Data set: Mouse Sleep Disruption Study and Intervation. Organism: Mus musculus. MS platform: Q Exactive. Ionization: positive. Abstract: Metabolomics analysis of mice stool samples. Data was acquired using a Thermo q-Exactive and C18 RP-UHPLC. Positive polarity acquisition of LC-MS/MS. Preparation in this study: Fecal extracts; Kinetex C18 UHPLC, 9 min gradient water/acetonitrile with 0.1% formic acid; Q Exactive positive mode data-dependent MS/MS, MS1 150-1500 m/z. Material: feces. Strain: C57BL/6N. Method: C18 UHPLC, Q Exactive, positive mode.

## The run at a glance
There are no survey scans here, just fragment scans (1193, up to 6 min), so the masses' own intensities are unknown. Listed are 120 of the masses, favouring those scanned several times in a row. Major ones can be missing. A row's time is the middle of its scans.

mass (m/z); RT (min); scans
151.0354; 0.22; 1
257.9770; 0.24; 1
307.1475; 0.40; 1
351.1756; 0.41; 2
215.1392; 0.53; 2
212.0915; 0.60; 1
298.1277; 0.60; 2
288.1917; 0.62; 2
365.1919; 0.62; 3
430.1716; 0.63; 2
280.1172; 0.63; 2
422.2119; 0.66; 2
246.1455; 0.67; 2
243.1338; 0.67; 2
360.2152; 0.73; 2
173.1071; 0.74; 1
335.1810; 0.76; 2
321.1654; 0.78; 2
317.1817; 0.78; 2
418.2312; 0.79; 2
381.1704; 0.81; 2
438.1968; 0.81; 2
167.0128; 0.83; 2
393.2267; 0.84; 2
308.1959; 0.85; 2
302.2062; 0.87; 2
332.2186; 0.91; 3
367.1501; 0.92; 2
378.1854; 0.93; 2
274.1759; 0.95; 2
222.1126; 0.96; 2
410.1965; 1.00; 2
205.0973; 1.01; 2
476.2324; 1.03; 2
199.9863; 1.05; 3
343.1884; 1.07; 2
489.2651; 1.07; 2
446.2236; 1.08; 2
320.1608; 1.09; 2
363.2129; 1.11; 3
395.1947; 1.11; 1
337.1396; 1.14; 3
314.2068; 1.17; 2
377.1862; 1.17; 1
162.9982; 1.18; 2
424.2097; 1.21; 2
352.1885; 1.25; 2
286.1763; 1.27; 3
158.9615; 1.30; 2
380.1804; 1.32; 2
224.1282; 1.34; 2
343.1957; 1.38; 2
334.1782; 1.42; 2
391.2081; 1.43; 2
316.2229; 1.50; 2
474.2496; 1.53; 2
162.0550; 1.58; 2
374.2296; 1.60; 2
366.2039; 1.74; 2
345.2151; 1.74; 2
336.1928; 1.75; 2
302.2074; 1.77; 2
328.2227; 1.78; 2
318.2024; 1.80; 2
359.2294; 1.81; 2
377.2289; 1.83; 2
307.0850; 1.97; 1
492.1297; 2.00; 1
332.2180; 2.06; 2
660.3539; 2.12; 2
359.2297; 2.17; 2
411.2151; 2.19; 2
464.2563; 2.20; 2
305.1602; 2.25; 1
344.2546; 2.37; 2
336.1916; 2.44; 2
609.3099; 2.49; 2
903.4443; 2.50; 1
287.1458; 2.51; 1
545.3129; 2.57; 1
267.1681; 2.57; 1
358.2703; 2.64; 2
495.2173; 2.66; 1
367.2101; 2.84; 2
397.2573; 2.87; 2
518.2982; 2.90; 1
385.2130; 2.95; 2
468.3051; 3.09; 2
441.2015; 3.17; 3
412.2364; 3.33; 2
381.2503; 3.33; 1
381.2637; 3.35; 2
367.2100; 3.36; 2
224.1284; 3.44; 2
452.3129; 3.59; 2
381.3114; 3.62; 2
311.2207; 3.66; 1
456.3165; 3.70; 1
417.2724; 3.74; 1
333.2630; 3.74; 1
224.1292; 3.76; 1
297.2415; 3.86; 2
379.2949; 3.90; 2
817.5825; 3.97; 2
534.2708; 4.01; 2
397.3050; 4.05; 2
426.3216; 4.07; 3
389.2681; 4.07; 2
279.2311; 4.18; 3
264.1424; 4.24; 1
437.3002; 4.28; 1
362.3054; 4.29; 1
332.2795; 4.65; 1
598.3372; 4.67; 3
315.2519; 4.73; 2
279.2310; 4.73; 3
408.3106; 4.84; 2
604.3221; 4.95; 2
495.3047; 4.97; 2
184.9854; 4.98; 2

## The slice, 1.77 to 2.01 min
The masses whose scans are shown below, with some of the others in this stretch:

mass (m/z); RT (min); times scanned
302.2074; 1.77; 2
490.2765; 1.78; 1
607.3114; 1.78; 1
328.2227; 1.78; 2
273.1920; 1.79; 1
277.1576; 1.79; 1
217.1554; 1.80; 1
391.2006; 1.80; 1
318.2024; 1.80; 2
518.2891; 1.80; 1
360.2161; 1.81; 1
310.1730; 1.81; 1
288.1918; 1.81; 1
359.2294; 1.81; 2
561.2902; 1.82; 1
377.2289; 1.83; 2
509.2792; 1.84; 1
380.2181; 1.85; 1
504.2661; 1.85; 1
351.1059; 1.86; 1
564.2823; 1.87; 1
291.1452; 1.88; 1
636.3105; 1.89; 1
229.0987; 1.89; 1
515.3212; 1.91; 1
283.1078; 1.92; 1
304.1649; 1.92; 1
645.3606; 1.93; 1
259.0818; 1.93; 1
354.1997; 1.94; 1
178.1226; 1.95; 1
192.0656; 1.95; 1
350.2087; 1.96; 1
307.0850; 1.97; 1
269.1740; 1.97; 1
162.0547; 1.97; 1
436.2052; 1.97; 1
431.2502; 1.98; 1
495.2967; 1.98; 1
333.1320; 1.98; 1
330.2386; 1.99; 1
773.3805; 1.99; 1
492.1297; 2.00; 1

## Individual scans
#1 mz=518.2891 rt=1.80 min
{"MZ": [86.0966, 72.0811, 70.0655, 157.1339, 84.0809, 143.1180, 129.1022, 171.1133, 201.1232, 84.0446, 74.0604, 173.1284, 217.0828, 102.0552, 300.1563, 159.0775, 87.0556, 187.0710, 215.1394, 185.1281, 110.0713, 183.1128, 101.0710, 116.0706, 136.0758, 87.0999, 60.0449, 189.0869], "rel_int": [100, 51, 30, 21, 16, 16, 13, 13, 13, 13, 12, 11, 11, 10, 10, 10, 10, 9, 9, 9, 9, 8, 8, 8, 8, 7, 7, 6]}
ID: Low-mass fragments fit 86.0966 C5H12N+, 84.0809 C5H10N+, 84.0446 C4H6NO+, 72.0811 C4H10N+, 70.0655 C4H8N+. Often a marker: 86.0966 (leucine or isoleucine immonium), 84.0809 (lysine or pipecolate immonium), 70.0655 (proline immonium); isomers are possible. Formula: undetermined. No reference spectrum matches.

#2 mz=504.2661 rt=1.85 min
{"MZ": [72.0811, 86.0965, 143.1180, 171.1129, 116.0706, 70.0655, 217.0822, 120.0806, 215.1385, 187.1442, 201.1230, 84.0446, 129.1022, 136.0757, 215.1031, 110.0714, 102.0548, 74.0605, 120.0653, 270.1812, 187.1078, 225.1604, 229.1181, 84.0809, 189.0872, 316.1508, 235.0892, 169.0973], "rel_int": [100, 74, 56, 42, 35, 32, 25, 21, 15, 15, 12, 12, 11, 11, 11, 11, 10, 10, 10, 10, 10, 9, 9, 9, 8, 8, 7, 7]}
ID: Best ion formula, uncertain: C21H38N5O9+.

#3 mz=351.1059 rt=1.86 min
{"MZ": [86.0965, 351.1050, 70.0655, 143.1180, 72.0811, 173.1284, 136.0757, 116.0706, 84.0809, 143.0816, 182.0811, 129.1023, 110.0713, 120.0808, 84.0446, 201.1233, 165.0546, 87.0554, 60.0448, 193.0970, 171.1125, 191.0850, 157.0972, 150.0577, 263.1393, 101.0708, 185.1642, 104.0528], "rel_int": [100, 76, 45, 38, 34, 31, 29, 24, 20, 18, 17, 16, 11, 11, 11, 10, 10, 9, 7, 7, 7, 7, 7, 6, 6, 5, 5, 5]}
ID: Low-mass fragments fit 116.0706 C5H10NO2+, 86.0965 C5H12N+, 84.0809 C5H10N+, 72.0811 C4H10N+, 70.0655 C4H8N+. Often a marker: 86.0965 (leucine or isoleucine immonium), 84.0809 (lysine or pipecolate immonium), 70.0655 (proline immonium); isomers are possible. Tentative formulas, best first: C11H20N4O7P+ 0.17. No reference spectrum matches.

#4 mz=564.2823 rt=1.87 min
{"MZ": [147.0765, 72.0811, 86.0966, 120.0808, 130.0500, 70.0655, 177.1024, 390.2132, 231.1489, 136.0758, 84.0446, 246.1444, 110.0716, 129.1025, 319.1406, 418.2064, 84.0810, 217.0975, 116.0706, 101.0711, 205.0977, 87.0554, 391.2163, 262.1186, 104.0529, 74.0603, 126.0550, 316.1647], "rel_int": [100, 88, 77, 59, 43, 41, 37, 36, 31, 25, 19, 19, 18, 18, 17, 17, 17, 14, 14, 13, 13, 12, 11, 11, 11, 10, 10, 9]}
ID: Low-mass fragments fit 130.0500 C5H8NO3+, 120.0808 C8H10N+, 86.0966 C5H12N+, 72.0811 C4H10N+, 70.0655 C4H8N+. Often a marker: 120.0808 (phenylalanine immonium), 86.0966 (leucine or isoleucine immonium), 70.0655 (proline immonium); isomers are possible. Formula: undetermined. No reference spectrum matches.

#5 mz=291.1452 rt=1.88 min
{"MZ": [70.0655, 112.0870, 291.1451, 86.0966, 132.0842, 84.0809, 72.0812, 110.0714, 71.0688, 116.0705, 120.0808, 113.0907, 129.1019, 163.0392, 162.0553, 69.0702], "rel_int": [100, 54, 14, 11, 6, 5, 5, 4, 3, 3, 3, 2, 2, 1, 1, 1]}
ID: Low-mass fragments fit 86.0966 C5H12N+, 70.0655 C4H8N+. Often a marker: 70.0655 (proline immonium); isomers are possible. Tentative formulas, best first: C14H19N4O3+ 0.80. If right, neutral C14H18N4O3, [M+H]+. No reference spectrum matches.

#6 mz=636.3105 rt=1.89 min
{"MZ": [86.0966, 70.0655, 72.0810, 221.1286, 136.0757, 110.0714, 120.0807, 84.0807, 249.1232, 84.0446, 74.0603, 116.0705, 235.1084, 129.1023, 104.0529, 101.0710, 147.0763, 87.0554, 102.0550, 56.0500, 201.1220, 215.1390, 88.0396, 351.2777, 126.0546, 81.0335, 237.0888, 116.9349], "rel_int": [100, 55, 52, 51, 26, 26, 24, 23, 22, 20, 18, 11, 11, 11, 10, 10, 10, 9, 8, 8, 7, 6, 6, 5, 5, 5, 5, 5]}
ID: Low-mass fragments fit 120.0807 C8H10N+, 86.0966 C5H12N+, 84.0807 C5H10N+, 72.0810 C4H10N+, 70.0655 C4H8N+. Often a marker: 120.0807 (phenylalanine immonium), 86.0966 (leucine or isoleucine immonium), 84.0807 (lysine or pipecolate immonium); isomers are possible. Formula: undetermined. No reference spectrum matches.

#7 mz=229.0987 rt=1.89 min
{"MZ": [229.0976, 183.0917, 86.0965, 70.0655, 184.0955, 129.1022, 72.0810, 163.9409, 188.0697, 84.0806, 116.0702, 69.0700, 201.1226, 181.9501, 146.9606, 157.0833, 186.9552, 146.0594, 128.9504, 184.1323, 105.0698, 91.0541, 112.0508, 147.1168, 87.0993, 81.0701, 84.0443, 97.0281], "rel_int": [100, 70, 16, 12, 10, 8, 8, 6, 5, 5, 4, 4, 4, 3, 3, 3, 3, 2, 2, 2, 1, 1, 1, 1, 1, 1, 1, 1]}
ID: Best ion formula, uncertain: C13H13N2O2+. A better scan would help confirm this.

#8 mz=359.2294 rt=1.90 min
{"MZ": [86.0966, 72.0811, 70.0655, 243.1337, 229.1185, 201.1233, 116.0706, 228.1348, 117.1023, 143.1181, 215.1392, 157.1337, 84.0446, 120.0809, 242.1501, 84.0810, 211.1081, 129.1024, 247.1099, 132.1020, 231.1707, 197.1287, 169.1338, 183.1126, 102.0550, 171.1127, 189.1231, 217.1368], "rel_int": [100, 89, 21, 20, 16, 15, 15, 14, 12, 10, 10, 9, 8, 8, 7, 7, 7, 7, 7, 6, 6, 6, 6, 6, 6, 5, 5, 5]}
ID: Likely formula C16H30N4O5 ([M+H]+, ion C16H31N4O5+).
Possible structures for C16H30N4O5 [M+H]+ (probability): Val-Gln-Ile, CCC(C)C(NC(=O)C(CCC(N)=O)NC(=O)C(N)C(C)C)C(=O)O (15%); Val-Gln-Leu, CC(C)CC(NC(=O)C(CCC(N)=O)NC(=O)C(N)C(C)C)C(=O)O (13%); none of these (72%)

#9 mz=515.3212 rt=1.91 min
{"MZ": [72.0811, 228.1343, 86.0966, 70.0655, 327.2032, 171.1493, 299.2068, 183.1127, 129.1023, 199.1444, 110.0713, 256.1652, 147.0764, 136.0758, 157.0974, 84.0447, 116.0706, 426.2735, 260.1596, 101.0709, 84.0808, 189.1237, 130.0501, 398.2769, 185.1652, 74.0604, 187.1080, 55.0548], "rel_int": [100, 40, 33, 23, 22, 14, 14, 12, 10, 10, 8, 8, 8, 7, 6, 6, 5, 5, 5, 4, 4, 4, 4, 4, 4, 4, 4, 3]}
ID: Best ion formula, uncertain: C23H43N6O7+. A better scan would help confirm this.

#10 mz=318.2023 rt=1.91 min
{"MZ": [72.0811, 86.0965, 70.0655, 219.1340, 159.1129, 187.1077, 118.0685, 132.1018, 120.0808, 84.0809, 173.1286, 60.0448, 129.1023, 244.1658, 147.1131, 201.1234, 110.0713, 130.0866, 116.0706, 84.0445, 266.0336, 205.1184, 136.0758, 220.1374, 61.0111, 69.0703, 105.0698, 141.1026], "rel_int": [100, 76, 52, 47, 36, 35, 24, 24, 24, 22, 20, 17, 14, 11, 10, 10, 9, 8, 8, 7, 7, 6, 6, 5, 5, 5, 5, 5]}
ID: Likely formula C14H27N3O5 ([M+H]+, ion C14H28N3O5+). Class: Polypeptides.
Possible structures for C14H27N3O5 [M+H]+ (probability): Val-Ser-Ile, CCC(C)C(NC(=O)C(CO)NC(=O)C(N)C(C)C)C(=O)O (20%); Val-Ser-Leu, CC(C)CC(NC(=O)C(CO)NC(=O)C(N)C(C)C)C(=O)O (4%); none of these (76%)

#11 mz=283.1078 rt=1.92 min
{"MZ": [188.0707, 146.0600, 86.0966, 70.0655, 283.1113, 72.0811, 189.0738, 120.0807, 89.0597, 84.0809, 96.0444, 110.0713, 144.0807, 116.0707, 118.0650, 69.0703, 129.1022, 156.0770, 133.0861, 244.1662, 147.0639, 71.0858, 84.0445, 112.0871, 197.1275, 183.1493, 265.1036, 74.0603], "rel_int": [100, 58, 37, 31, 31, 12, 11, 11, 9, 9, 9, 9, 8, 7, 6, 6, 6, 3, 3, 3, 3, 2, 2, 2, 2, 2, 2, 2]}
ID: Ion formula C16H15N2O3+; adduct and structure open. A better scan would help confirm this.
Possible structures for C16H15N2O3 [M]+ (probability): O=C(O)C(Cc1c[nH]c2ccccc12)[n+]1cccc(O)c1 (in silico) (18%); none of these (82%)

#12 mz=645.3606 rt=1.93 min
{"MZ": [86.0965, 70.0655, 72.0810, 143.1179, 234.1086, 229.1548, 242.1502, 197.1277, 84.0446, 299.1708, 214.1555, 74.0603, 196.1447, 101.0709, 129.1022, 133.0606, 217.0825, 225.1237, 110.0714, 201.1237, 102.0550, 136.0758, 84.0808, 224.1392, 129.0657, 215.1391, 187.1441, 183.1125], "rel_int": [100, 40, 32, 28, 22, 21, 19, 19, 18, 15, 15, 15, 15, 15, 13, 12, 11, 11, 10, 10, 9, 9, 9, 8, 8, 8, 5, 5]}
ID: Low-mass fragments fit 86.0965 C5H12N+, 84.0446 C4H6NO+, 74.0603 C3H8NO+, 72.0810 C4H10N+, 70.0655 C4H8N+. Often a marker: 86.0965 (leucine or isoleucine immonium), 84.0446 (glutamate or glutamine fragment), 70.0655 (proline immonium); isomers are possible. Formula: undetermined. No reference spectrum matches.

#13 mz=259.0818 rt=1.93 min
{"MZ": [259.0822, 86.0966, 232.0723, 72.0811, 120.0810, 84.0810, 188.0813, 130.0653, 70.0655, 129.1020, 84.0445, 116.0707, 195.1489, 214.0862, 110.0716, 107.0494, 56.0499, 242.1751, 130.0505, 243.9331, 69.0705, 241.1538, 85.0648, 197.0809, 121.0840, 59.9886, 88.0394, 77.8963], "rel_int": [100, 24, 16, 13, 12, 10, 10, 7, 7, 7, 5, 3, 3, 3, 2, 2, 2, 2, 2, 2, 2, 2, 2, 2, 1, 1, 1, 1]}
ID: Mass differences fit HCN to 232.0723. Best ion formula, uncertain: C12H11N4O3+. A better scan would help confirm this.

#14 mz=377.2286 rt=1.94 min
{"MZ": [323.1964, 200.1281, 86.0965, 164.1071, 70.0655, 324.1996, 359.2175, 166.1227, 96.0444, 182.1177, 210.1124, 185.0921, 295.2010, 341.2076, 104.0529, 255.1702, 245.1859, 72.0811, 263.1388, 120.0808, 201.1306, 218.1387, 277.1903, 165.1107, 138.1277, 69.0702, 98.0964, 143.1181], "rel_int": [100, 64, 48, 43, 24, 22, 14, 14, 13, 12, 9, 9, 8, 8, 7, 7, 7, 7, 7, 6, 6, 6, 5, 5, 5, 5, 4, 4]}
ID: Mass differences fit H2O to 359.2175, 3 H2O to 323.1964. Likely formula C17H32N2O7 ([M+H]+, ion C17H33N2O7+). Class: Carboxylic acids and derivatives.

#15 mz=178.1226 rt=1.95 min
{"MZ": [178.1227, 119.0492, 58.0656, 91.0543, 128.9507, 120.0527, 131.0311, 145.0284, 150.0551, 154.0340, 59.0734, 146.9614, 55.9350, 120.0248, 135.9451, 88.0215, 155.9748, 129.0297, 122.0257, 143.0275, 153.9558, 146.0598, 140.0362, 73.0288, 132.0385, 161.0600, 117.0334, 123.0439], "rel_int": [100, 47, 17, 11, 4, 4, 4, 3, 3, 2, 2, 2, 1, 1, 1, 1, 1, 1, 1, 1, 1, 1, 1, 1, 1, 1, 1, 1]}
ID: Mass differences fit C3H9N to 119.0492. Likely trimethyl(phenacyl)azanium, C[N+](C)(C)CC(=O)c1ccccc1 (C11H16NO, [M]+). A better scan would help confirm this.
Possible structures for C11H16NO [M]+ (probability): trimethyl(phenacyl)azanium, C[N+](C)(C)CC(=O)c1ccccc1 (72%); none of these (28%)

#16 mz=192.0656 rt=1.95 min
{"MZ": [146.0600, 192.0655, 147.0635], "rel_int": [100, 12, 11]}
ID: Mass differences fit CH2O2 to 146.0600. [M+H]+ of C10H9NO3; best candidate, uncertain: 5-hydroxyindole-3-acetic acid, O=C(O)Cc1c[nH]c2ccc(O)cc12.
Possible structures for C10H9NO3 [M+H]+ (probability): 5-hydroxyindole-3-acetic acid, O=C(O)Cc1c[nH]c2ccc(O)cc12 (52%); (2-oxo-2,3-dihydro-1H-indol-3-yl)acetic acid, O=C(O)CC1C(O)=Nc2ccccc21 (4%); none of these (44%)

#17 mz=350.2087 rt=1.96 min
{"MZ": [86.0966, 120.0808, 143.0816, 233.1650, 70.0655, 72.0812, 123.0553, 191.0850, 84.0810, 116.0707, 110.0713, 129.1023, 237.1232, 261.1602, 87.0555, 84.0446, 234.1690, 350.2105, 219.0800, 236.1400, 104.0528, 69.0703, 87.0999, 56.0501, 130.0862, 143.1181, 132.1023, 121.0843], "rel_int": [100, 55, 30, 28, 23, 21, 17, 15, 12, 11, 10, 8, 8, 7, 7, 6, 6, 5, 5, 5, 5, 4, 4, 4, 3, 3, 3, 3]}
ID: Tentatively Leu-Ala-Phe, CC(C)CC(N)C(=O)NC(C)C(=O)NC(Cc1ccccc1)C(=O)O or a related isomer (C18H27N3O4, [M+H]+). Class: Polypeptides.

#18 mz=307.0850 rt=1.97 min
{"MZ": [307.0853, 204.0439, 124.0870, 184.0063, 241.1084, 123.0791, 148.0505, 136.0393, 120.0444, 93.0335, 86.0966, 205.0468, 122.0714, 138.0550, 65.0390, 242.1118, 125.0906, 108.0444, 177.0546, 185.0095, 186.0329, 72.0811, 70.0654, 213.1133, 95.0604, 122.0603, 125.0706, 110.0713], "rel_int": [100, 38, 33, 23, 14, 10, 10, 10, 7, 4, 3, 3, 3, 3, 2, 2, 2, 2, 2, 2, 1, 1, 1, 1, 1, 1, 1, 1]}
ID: Likely Cc1cc(C)nc(NS(=O)(=O)c2ccc(NC=O)cc2)n1 (C13H14N4O3S, [M+H]+).
Possible structures for C13H14N4O3S [M+H]+ (probability): Cc1cc(C)nc(NS(=O)(=O)c2ccc(NC=O)cc2)n1 (73%); none of these (27%)

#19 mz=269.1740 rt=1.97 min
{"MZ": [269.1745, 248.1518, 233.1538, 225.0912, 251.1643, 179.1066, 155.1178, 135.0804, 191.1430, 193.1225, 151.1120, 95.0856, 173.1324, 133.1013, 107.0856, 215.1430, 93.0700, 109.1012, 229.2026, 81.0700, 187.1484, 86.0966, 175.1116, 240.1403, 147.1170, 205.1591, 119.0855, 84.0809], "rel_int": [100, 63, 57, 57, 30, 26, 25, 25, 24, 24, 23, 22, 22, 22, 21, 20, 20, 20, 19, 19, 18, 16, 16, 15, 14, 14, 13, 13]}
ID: Mass differences fit H2O to 251.1643, 2 H2O to 233.1538, 3 H2O to 215.1430, CH2O2 + H2O to 205.1591. Low-mass fragments fit 133.1013 C10H13+, 109.1012 C8H13+, 107.0856 C8H11+, 95.0856 C7H11+, 93.0700 C7H9+. Formula: undetermined. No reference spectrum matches.

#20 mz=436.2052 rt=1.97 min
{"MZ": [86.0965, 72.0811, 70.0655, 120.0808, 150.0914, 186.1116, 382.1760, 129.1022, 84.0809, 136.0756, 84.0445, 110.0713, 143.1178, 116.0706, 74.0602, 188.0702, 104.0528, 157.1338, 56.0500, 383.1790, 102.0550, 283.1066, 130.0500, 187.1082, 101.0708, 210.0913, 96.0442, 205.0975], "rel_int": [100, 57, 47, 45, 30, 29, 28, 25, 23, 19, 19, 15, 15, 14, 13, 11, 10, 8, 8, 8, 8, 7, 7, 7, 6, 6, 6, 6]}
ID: Mass differences fit 3 H2O to 382.1760. Best ion formula, uncertain: C19H31N3NaO7+. This ion alone may not settle the call.

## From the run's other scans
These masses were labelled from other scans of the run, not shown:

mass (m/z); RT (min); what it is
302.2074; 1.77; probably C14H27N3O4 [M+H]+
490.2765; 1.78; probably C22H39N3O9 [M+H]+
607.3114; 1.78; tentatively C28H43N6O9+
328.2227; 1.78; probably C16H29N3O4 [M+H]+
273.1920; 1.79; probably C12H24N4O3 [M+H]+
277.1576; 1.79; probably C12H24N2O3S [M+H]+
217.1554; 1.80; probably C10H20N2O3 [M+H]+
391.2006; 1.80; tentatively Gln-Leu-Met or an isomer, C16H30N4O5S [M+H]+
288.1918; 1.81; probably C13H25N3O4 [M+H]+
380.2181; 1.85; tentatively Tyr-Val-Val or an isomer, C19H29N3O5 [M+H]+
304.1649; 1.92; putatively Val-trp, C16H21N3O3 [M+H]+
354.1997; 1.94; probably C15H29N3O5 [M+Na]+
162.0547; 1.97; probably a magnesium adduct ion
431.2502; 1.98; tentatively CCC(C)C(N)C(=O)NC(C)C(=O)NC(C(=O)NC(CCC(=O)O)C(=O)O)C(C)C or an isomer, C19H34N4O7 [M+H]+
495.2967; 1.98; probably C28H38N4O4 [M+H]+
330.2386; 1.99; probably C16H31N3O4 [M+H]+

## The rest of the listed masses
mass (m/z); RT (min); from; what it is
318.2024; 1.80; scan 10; probably C14H27N3O5 [M+H]+
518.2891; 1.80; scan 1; no label
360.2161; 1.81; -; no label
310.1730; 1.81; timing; probably [M+Na]+ of the molecule that gives 288.1918 (C13H25N3O4)
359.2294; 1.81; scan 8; probably C16H30N4O5 [M+H]+
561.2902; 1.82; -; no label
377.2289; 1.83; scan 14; probably C17H32N2O7 [M+H]+
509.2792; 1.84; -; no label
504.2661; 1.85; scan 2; tentatively C21H38N5O9+
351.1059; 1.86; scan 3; no label
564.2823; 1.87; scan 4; no label
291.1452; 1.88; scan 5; no label
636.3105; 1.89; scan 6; no label
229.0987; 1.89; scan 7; tentatively C13H13N2O2+
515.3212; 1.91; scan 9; tentatively C23H43N6O7+
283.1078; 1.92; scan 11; probably C16H15N2O3+
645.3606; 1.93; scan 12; no label
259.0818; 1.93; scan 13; tentatively C12H11N4O3+
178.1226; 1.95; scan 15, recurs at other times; likely trimethyl(phenacyl)azanium, C11H16NO [M]+ (perhaps background, or a peak's tail)
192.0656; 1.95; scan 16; tentatively 5-hydroxyindole-3-acetic acid, C10H9NO3 [M+H]+
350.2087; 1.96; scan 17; tentatively Leu-Ala-Phe or an isomer, C18H27N3O4 [M+H]+
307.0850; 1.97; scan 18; likely Cc1cc(C)nc(NS(=O)(=O)c2ccc(NC=O)cc2)n1, C13H14N4O3S [M+H]+
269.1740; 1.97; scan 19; no label
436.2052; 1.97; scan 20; tentatively C19H31N3NaO7+
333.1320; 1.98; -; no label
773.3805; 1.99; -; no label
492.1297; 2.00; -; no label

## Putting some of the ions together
- At 1.81 min, 2 masses probably come from one molecule, C13H25N3O4: 288.1918 [M+H]+ and 310.1730 [M+Na]+.